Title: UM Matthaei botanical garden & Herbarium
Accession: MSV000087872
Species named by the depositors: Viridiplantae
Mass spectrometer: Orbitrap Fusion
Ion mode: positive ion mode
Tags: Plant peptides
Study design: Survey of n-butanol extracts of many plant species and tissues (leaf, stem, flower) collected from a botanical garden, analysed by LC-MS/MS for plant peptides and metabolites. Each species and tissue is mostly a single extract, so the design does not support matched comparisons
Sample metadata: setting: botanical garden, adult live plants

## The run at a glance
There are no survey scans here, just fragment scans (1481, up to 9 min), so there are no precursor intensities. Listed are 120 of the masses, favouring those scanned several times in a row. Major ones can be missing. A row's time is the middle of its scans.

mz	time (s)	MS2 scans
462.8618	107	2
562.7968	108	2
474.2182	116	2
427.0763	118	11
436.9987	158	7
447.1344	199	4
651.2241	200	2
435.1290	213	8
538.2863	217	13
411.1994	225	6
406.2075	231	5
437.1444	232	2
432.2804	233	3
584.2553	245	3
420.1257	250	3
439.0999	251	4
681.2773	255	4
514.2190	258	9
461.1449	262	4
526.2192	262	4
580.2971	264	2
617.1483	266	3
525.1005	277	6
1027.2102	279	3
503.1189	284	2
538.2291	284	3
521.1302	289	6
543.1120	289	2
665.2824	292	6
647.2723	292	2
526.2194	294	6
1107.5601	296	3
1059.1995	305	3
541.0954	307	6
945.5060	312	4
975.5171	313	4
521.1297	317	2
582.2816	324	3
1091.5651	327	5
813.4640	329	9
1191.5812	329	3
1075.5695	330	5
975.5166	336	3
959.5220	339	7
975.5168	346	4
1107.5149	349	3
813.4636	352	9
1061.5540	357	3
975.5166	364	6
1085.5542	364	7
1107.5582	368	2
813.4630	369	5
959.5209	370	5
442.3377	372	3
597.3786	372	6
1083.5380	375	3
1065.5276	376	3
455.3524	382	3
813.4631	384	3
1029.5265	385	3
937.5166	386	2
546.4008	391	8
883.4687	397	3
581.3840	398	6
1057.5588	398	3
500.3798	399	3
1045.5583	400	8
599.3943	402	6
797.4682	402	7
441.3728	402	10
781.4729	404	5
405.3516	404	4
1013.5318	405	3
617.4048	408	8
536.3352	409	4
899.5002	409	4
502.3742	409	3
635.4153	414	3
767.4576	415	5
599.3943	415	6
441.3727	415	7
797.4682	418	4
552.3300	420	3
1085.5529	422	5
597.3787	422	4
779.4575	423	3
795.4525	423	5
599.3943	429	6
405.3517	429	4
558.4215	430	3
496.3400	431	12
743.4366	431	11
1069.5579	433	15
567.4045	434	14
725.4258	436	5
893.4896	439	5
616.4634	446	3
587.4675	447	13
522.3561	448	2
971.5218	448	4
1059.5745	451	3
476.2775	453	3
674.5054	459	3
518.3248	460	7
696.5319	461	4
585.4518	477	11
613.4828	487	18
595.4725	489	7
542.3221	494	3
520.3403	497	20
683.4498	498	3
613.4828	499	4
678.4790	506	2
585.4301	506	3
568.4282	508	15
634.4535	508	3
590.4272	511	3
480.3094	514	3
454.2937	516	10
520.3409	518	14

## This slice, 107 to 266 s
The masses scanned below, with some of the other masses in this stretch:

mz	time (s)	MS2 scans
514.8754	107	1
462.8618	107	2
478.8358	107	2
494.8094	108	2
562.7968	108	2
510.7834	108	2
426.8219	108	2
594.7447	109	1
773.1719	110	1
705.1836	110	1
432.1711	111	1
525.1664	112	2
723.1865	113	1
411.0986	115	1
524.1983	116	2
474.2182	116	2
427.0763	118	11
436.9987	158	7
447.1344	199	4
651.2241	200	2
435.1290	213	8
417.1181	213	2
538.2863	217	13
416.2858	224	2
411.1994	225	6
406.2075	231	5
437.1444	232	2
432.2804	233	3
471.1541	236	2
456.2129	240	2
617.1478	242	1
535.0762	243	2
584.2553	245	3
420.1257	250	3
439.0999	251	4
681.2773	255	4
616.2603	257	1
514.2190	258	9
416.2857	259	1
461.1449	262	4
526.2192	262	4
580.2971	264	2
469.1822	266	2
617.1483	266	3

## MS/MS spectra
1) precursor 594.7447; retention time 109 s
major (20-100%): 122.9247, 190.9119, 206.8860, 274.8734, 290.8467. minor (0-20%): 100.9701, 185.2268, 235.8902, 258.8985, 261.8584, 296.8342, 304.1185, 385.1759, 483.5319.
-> Reads as inorganic or metal-containing ion. (p = 0.80)

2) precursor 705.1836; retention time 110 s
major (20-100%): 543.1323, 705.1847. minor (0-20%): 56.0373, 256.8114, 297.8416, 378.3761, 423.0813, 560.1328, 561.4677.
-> Ion C27H38NaO20+, likely [M+Na]+ of C27H38O20; structure open. This scan alone may not settle the call. (p = 0.89).
Peaks:
- 705.1847: C27H38NaO20+ (precursor)
- 543.1323: C21H28NaO15+

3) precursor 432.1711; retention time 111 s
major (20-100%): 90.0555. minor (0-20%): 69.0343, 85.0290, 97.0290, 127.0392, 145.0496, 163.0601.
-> Ranked ion formulas (unconfirmed): C15H30NO13+ 0.89. Assuming C15H30NO13+: assigned ions: 145.0496 C6H9O4+, 127.0392 C6H7O3+, 97.0290 C5H5O2+, 85.0290 C4H5O2+.

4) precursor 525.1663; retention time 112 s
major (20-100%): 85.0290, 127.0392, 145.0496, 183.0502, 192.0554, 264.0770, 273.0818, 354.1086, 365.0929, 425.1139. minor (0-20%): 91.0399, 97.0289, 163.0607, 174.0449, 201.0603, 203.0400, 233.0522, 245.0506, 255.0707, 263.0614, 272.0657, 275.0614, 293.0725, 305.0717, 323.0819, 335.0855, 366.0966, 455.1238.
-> By mass alone: 97.0289 C5H5O2+, 85.0290 C4H5O2+.

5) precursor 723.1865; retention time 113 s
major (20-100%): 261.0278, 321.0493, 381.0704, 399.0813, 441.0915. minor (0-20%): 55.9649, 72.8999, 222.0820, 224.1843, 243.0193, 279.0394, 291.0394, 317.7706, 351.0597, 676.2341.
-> Mass differences fit C12H20O10 to 399.0813. Ranked ion formulas (unconfirmed): C24H40N2O21P+ 0.12.

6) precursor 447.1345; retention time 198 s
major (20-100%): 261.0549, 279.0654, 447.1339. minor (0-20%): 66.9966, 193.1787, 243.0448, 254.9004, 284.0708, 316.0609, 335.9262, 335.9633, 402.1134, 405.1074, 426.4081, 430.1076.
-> Mass differences fit NH3 to 430.1076, CH3NO to 402.1134. Ranked ion formulas (unconfirmed): C28H19N2O4+ 0.74; C20H23N4O6S+ 0.13. Assuming C28H19N2O4+: fragments: 430.1076 C28H16NO4+, 402.1134 C27H16NO3+, 316.0609 C19H10NO4+, 284.0708 C19H10NO2+, 279.0654 C17H11O4+, 261.0549 C17H9O3+.

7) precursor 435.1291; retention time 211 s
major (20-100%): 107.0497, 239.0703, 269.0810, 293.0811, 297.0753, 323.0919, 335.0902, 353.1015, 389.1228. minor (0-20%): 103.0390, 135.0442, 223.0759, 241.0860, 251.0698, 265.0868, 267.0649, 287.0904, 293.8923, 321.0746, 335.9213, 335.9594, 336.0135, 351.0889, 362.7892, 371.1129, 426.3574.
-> Ion C21H23O10+, likely [M+H]+ of C21H22O10; structure open. (p = 0.94).
Chance of each structure for C21H22O10 [M+H]+:
- 0.34 O=C1c2ccc(O)c(C3OC(CO)C(O)C(O)C3O)c2OC1(O)Cc1ccc(O)cc1
- 0.04 Cc1cc(O)c2c(c1)C(O)(C1OC(CO)C(O)C(O)C1O)c1cc(O)cc(O)c1C2=O
- 0.62 none of these
Peaks:
- 389.1228: C20H21O8+
- 371.1129: C20H19O7+
- 353.1015: C20H17O6+
- 351.0889: C20H15O6+
- 323.0919: C19H15O5+
- 297.0753: C17H13O5+
- 293.0811: C18H13O4+
- 269.0810: C16H13O4+
- 267.0649: C16H11O4+
- 265.0868: C17H13O3+
- 241.0860: C15H13O3+
- 239.0703: C15H11O3+
- 223.0759: C15H11O2+
- 135.0442: C8H7O2+
- 107.0497: C7H7O+
- 103.0390: C4H7O3+

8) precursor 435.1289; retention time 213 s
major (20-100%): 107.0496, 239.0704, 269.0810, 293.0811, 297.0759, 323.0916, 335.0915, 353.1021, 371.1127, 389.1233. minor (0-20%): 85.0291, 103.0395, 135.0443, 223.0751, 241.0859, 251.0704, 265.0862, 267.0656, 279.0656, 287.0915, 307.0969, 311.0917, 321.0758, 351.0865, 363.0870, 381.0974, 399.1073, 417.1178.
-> Composition C21H23O10+; not identified further. (p = 0.99).
Peaks:
- 417.1178: C21H21O9+
- 389.1233: C20H21O8+
- 371.1127: C20H19O7+
- 353.1021: C20H17O6+
- 351.0865: C20H15O6+
- 335.0915: C20H15O5+
- 323.0916: C19H15O5+
- 321.0758: C19H13O5+
- 311.0917: C18H15O5+
- 307.0969: C19H15O4+
- 297.0759: C17H13O5+
- 293.0811: C18H13O4+
- 287.0915: C16H15O5+
- 269.0810: C16H13O4+
- 267.0656: C16H11O4+
- 265.0862: C17H13O3+
- 251.0704: C16H11O3+
- 241.0859: C15H13O3+
- 239.0704: C15H11O3+
- 223.0751: C15H11O2+
- 107.0496: C7H7O+
- 85.0291: C4H5O2+

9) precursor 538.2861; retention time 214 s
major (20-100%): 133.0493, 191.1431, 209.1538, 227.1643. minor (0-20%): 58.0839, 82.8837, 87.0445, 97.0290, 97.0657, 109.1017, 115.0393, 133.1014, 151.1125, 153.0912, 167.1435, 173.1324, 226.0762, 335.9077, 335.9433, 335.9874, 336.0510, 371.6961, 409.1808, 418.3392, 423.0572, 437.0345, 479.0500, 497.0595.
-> Ion C24H44NO12+, likely [M+NH4]+ of C24H40O12; structure open. (p = 0.93).
Peaks:
- 227.1643: C13H23O3+
- 209.1538: C13H21O2+
- 191.1431: C13H19O+
- 173.1324: C13H17+
- 167.1435: C11H19O+
- 153.0912: C9H13O2+
- 151.1125: C10H15O+
- 133.1014: C10H13+
- 133.0493: C5H9O4+
- 115.0393: C5H7O3+
- 109.1017: C8H13+
- 97.0657: C6H9O+
- 97.0290: C5H5O2+
- 87.0445: C4H7O2+

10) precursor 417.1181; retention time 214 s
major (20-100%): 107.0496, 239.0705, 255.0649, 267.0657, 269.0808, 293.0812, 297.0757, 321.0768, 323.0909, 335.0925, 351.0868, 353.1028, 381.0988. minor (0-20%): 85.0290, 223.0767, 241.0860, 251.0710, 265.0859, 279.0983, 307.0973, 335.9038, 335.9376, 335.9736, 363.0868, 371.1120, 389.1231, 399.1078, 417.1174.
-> Elutes with scan 7, and together they fit one molecule, C21H22O10, as [M+H]+ there and [M+H-H2O]+ here. So this ion is probably C21H21O9+.
Peaks:
- 417.1174: C21H21O9+ (precursor)
- 399.1078: C21H19O8+
- 389.1231: C20H21O8+
- 381.0988: C21H17O7+
- 371.1120: C20H19O7+
- 363.0868: C21H15O6+
- 353.1028: C20H17O6+
- 351.0868: C20H15O6+
- 335.0925: C20H15O5+
- 323.0909: C19H15O5+
- 321.0768: C19H13O5+
- 307.0973: C19H15O4+
- 297.0757: C17H13O5+
- 293.0812: C18H13O4+
- 269.0808: C16H13O4+
- 267.0657: C16H11O4+
- 265.0859: C17H13O3+
- 255.0649: C15H11O4+
- 251.0710: C16H11O3+
- 241.0860: C15H13O3+
- 239.0705: C15H11O3+
- 223.0767: C15H11O2+
- 107.0496: C7H7O+
- 85.0290: C4H5O2+

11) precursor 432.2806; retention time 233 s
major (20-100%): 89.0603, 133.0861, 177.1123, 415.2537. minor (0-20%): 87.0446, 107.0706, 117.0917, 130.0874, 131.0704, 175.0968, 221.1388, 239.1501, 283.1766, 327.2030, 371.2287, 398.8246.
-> [M+NH4]+ of C18H38O10, probably Nonaethylene glycol, OCCOCCOCCOCCOCCOCCOCCOCCOCCO. (p = 0.88). Class: Organooxygen compounds.
Chance of each structure for C18H38O10 [M+NH4]+:
- 0.88 Nonaethylene glycol, OCCOCCOCCOCCOCCOCCOCCOCCOCCO
- 0.12 none of these
Peaks:
- 415.2537: C18H39O10+
- 177.1123: C8H17O4+ (piece *CCOCCOCCOCCO)
- 133.0861: C6H13O3+ (piece *CCOCCOCCO)
- 89.0603: C4H9O2+ (piece *CCOCCO)
- 87.0446: C4H7O2+

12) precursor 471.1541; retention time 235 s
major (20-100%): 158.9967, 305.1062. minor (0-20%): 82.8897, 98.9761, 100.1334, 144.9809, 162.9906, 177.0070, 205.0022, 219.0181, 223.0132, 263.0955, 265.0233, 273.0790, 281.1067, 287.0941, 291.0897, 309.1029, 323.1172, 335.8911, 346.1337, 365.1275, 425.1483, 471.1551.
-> Likely iron adduct ion: FeC18H31N4O7+. (p = 0.54)

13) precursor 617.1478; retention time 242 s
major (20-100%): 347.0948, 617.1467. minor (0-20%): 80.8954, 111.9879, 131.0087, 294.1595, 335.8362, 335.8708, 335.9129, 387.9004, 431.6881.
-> Ion formula probably C27H30NaO15+. (p = 0.88).
Chance of each structure for C27H30O15 [M+Na]+:
- 0.12 Oroxin B, O=c1cc(-c2ccccc2)oc2cc(OC3OC(COC4OC(CO)C(O)C(O)C4O)C(O)C(O)C3O)c(O)c(O)c12
- 0.88 none of these
Peaks:
- 617.1467: C27H30NaO15+ (precursor)
- 347.0948: C12H20NaO10+

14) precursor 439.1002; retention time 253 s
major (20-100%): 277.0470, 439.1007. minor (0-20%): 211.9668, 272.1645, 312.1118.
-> [M+Na]+ of C21H20O9; a weak lead is Daidzin, O=c1c(-c2ccc(O)cc2)coc2cc(OC3OC(CO)C(O)C(O)C3O)ccc12 or something close to it. (p = 0.52).
Chance of each structure for C21H20O9 [M+Na]+:
- 0.36 Daidzin, O=c1c(-c2ccc(O)cc2)coc2cc(OC3OC(CO)C(O)C(O)C3O)ccc12
- 0.64 none of these
Peaks:
- 439.1007: C21H20NaO9+ (precursor)
- 277.0470: C15H10NaO4+

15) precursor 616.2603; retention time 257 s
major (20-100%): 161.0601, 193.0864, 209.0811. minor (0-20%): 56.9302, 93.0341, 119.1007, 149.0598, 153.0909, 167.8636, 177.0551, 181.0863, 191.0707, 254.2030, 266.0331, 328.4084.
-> [M+NH4]+ of C28H38O14; a weak lead is COc1cc(C=CCO)cc(OC)c1OC(CO)C(O)c1cc(OC)c(OC2OC(CO)C(O)C(O)C2O)c(OC)c1 or something close to it. (p = 0.52). Class: Lignan glycosides.
Chance of each structure for C28H38O14 [M+NH4]+:
- 0.11 COc1cc(C=CCO)cc(OC)c1OC(CO)C(O)c1cc(OC)c(OC2OC(CO)C(O)C(O)C2O)c(OC)c1
- 0.09 COc1cc(C(O)C(COC2OC(CO)C(O)C(O)C2O)Oc2c(OC)cc(C=CCO)cc2OC)cc(OC)c1O
- 0.04 COc1cc(C(O)C(CO)Oc2c(OC)cc(C=CCOC3OC(CO)C(O)C(O)C3O)cc2OC)cc(OC)c1O
- 0.03 COc1cc(C(O)C(COC2C(O)OC(CO)C(O)C2O)Oc2c(OC)cc(C=CCO)cc2OC)cc(OC)c1O
- 0.73 none of these
Peaks:
- 209.0811: C11H13O4+
- 193.0864: C11H13O3+
- 191.0707: C11H11O3+
- 181.0863: C10H13O3+
- 177.0551: C10H9O3+
- 161.0601: C10H9O2+
- 153.0909: C9H13O2+
- 149.0598: C9H9O2+

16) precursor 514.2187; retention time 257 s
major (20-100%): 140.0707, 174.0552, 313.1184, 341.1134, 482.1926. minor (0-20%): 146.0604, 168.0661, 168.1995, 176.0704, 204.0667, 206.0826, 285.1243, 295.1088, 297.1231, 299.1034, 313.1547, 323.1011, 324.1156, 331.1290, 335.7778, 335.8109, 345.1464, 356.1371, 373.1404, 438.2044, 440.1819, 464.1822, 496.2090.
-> Mass differences fit CH4O to 482.1926. Ranked ion formulas (unconfirmed): C26H32N3O8+ 0.57. If right, neutral C26H31N3O8, [M+H]+. Assuming C26H32N3O8+: fragments: 496.2090 C26H30N3O7+, 482.1926 C25H28N3O7+, 464.1822 C25H26N3O6+, 440.1819 C23H26N3O6+, 373.1404 C19H21N2O6+, 341.1134 C18H17N2O5+, 331.1290 C17H19N2O5+, 313.1184 C17H17N2O4+, 299.1034 C16H15N2O4+, 285.1243 C16H17N2O3+, 206.0826 C11H12NO3+, 174.0552 C10H8NO2+, 140.0707 C7H10NO2+.

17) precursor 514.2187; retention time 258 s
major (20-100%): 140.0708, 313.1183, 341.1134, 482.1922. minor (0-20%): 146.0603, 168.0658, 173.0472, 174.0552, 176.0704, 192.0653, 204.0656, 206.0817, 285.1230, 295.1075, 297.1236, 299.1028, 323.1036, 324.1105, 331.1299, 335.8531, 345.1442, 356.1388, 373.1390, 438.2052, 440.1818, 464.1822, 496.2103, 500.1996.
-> Ion formula probably C26H32N3O8+. This ion alone may not settle the call. (p = 0.71).
Peaks:
- 496.2103: C26H30N3O7+
- 482.1922: C25H28N3O7+
- 464.1822: C25H26N3O6+
- 440.1818: C23H26N3O6+
- 373.1390: C19H21N2O6+
- 341.1134: C18H17N2O5+
- 331.1299: C17H19N2O5+
- 323.1036: C18H15N2O4+
- 313.1183: C17H17N2O4+
- 299.1028: C16H15N2O4+
- 285.1230: C16H17N2O3+
- 206.0817: C11H12NO3+
- 174.0552: C10H8NO2+
- 140.0708: C7H10NO2+

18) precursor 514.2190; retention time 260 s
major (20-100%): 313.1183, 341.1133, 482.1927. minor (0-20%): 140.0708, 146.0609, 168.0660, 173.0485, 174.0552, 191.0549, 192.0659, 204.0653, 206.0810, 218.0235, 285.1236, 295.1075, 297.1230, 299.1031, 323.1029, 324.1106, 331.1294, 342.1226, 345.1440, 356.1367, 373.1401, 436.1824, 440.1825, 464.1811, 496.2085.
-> Ion formula probably C26H32N3O8+. This ion alone may not settle the call. (p = 0.69).
Peaks:
- 496.2085: C26H30N3O7+
- 482.1927: C25H28N3O7+
- 464.1811: C25H26N3O6+
- 440.1825: C23H26N3O6+
- 373.1401: C19H21N2O6+
- 341.1133: C18H17N2O5+
- 331.1294: C17H19N2O5+
- 313.1183: C17H17N2O4+
- 299.1031: C16H15N2O4+
- 285.1236: C16H17N2O3+
- 174.0552: C10H8NO2+
- 140.0708: C7H10NO2+

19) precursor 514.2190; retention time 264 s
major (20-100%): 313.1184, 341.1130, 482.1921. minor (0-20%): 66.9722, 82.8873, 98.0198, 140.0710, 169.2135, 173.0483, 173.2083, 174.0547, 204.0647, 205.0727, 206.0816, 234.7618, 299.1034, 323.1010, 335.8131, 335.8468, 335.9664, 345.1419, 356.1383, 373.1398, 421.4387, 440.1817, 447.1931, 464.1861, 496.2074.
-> Ranked ion formulas (unconfirmed): C26H32N3O8+ 0.54. If right, neutral C26H31N3O8, [M+H]+. Assuming C26H32N3O8+: assigned ions: 496.2074 C26H30N3O7+, 482.1921 C25H28N3O7+, 440.1817 C23H26N3O6+, 373.1398 C19H21N2O6+, 341.1130 C18H17N2O5+, 313.1184 C17H17N2O4+, 299.1034 C16H15N2O4+, 206.0816 C11H12NO3+, 174.0547 C10H8NO2+, 140.0710 C7H10NO2+.

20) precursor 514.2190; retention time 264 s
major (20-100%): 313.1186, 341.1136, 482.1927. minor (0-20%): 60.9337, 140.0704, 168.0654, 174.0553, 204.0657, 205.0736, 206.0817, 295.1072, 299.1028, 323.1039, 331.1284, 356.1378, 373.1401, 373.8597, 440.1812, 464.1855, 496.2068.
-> Mass differences fit CH4O to 482.1927. Ranked ion formulas (unconfirmed): C26H32N3O8+ 0.60. If right, neutral C26H31N3O8, [M+H]+. Assuming C26H32N3O8+: assigned product ions: 482.1927 C25H28N3O7+, 440.1812 C23H26N3O6+, 373.1401 C19H21N2O6+, 341.1136 C18H17N2O5+, 323.1039 C18H15N2O4+, 313.1186 C17H17N2O4+, 299.1028 C16H15N2O4+, 206.0817 C11H12NO3+, 204.0657 C11H10NO3+, 174.0553 C10H8NO2+, 140.0704 C7H10NO2+.

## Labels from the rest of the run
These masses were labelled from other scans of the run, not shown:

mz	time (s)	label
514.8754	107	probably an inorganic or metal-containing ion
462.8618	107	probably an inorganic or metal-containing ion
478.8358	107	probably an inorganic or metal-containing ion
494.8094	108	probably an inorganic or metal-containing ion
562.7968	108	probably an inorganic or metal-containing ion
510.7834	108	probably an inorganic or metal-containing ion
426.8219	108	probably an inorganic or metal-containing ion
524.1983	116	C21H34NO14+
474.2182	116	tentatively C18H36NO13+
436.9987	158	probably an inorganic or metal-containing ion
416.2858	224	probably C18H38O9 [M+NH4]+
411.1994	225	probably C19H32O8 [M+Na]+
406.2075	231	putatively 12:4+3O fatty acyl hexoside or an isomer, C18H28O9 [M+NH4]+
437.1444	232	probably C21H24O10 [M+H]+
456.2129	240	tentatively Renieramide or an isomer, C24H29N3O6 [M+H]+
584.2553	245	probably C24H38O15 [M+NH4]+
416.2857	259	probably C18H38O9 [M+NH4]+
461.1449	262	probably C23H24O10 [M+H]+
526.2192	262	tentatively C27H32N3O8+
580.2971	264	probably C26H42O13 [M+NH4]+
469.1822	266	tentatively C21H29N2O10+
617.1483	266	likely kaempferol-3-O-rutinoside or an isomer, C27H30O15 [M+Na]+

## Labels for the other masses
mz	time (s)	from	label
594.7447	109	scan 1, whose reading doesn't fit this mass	not assigned
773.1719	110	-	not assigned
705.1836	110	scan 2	probably C27H38O20 [M+Na]+
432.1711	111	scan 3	not assigned
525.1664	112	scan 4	not assigned
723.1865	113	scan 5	not assigned
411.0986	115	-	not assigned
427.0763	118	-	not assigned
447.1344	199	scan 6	not assigned
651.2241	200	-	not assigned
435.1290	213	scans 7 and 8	probably C21H22O10 [M+H]+
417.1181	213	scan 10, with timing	probably [M+H-H2O]+ of the molecule that gives 435.1290 (C21H22O10)
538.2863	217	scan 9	probably C24H40O12 [M+NH4]+
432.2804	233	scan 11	likely Nonaethylene glycol, C18H38O10 [M+NH4]+, usually a lab contaminant
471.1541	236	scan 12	probably an iron adduct ion
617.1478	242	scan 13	tentatively C27H30NaO15+
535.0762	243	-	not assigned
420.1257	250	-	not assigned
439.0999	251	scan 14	tentatively Daidzin or an isomer, C21H20O9 [M+Na]+
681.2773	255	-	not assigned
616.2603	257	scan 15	tentatively COc1cc(C=CCO)cc(OC)c1OC(CO)C(O)c1cc(OC)c(OC2OC(CO)C(O)C(O)C2O)c(OC)c1 or an isomer, C28H38O14 [M+NH4]+
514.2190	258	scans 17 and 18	tentatively C26H32N3O8+

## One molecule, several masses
- At 213 s, 2 masses probably come from one molecule, C21H22O10: 435.1290 [M+H]+ and 417.1181 [M+H-H2O]+.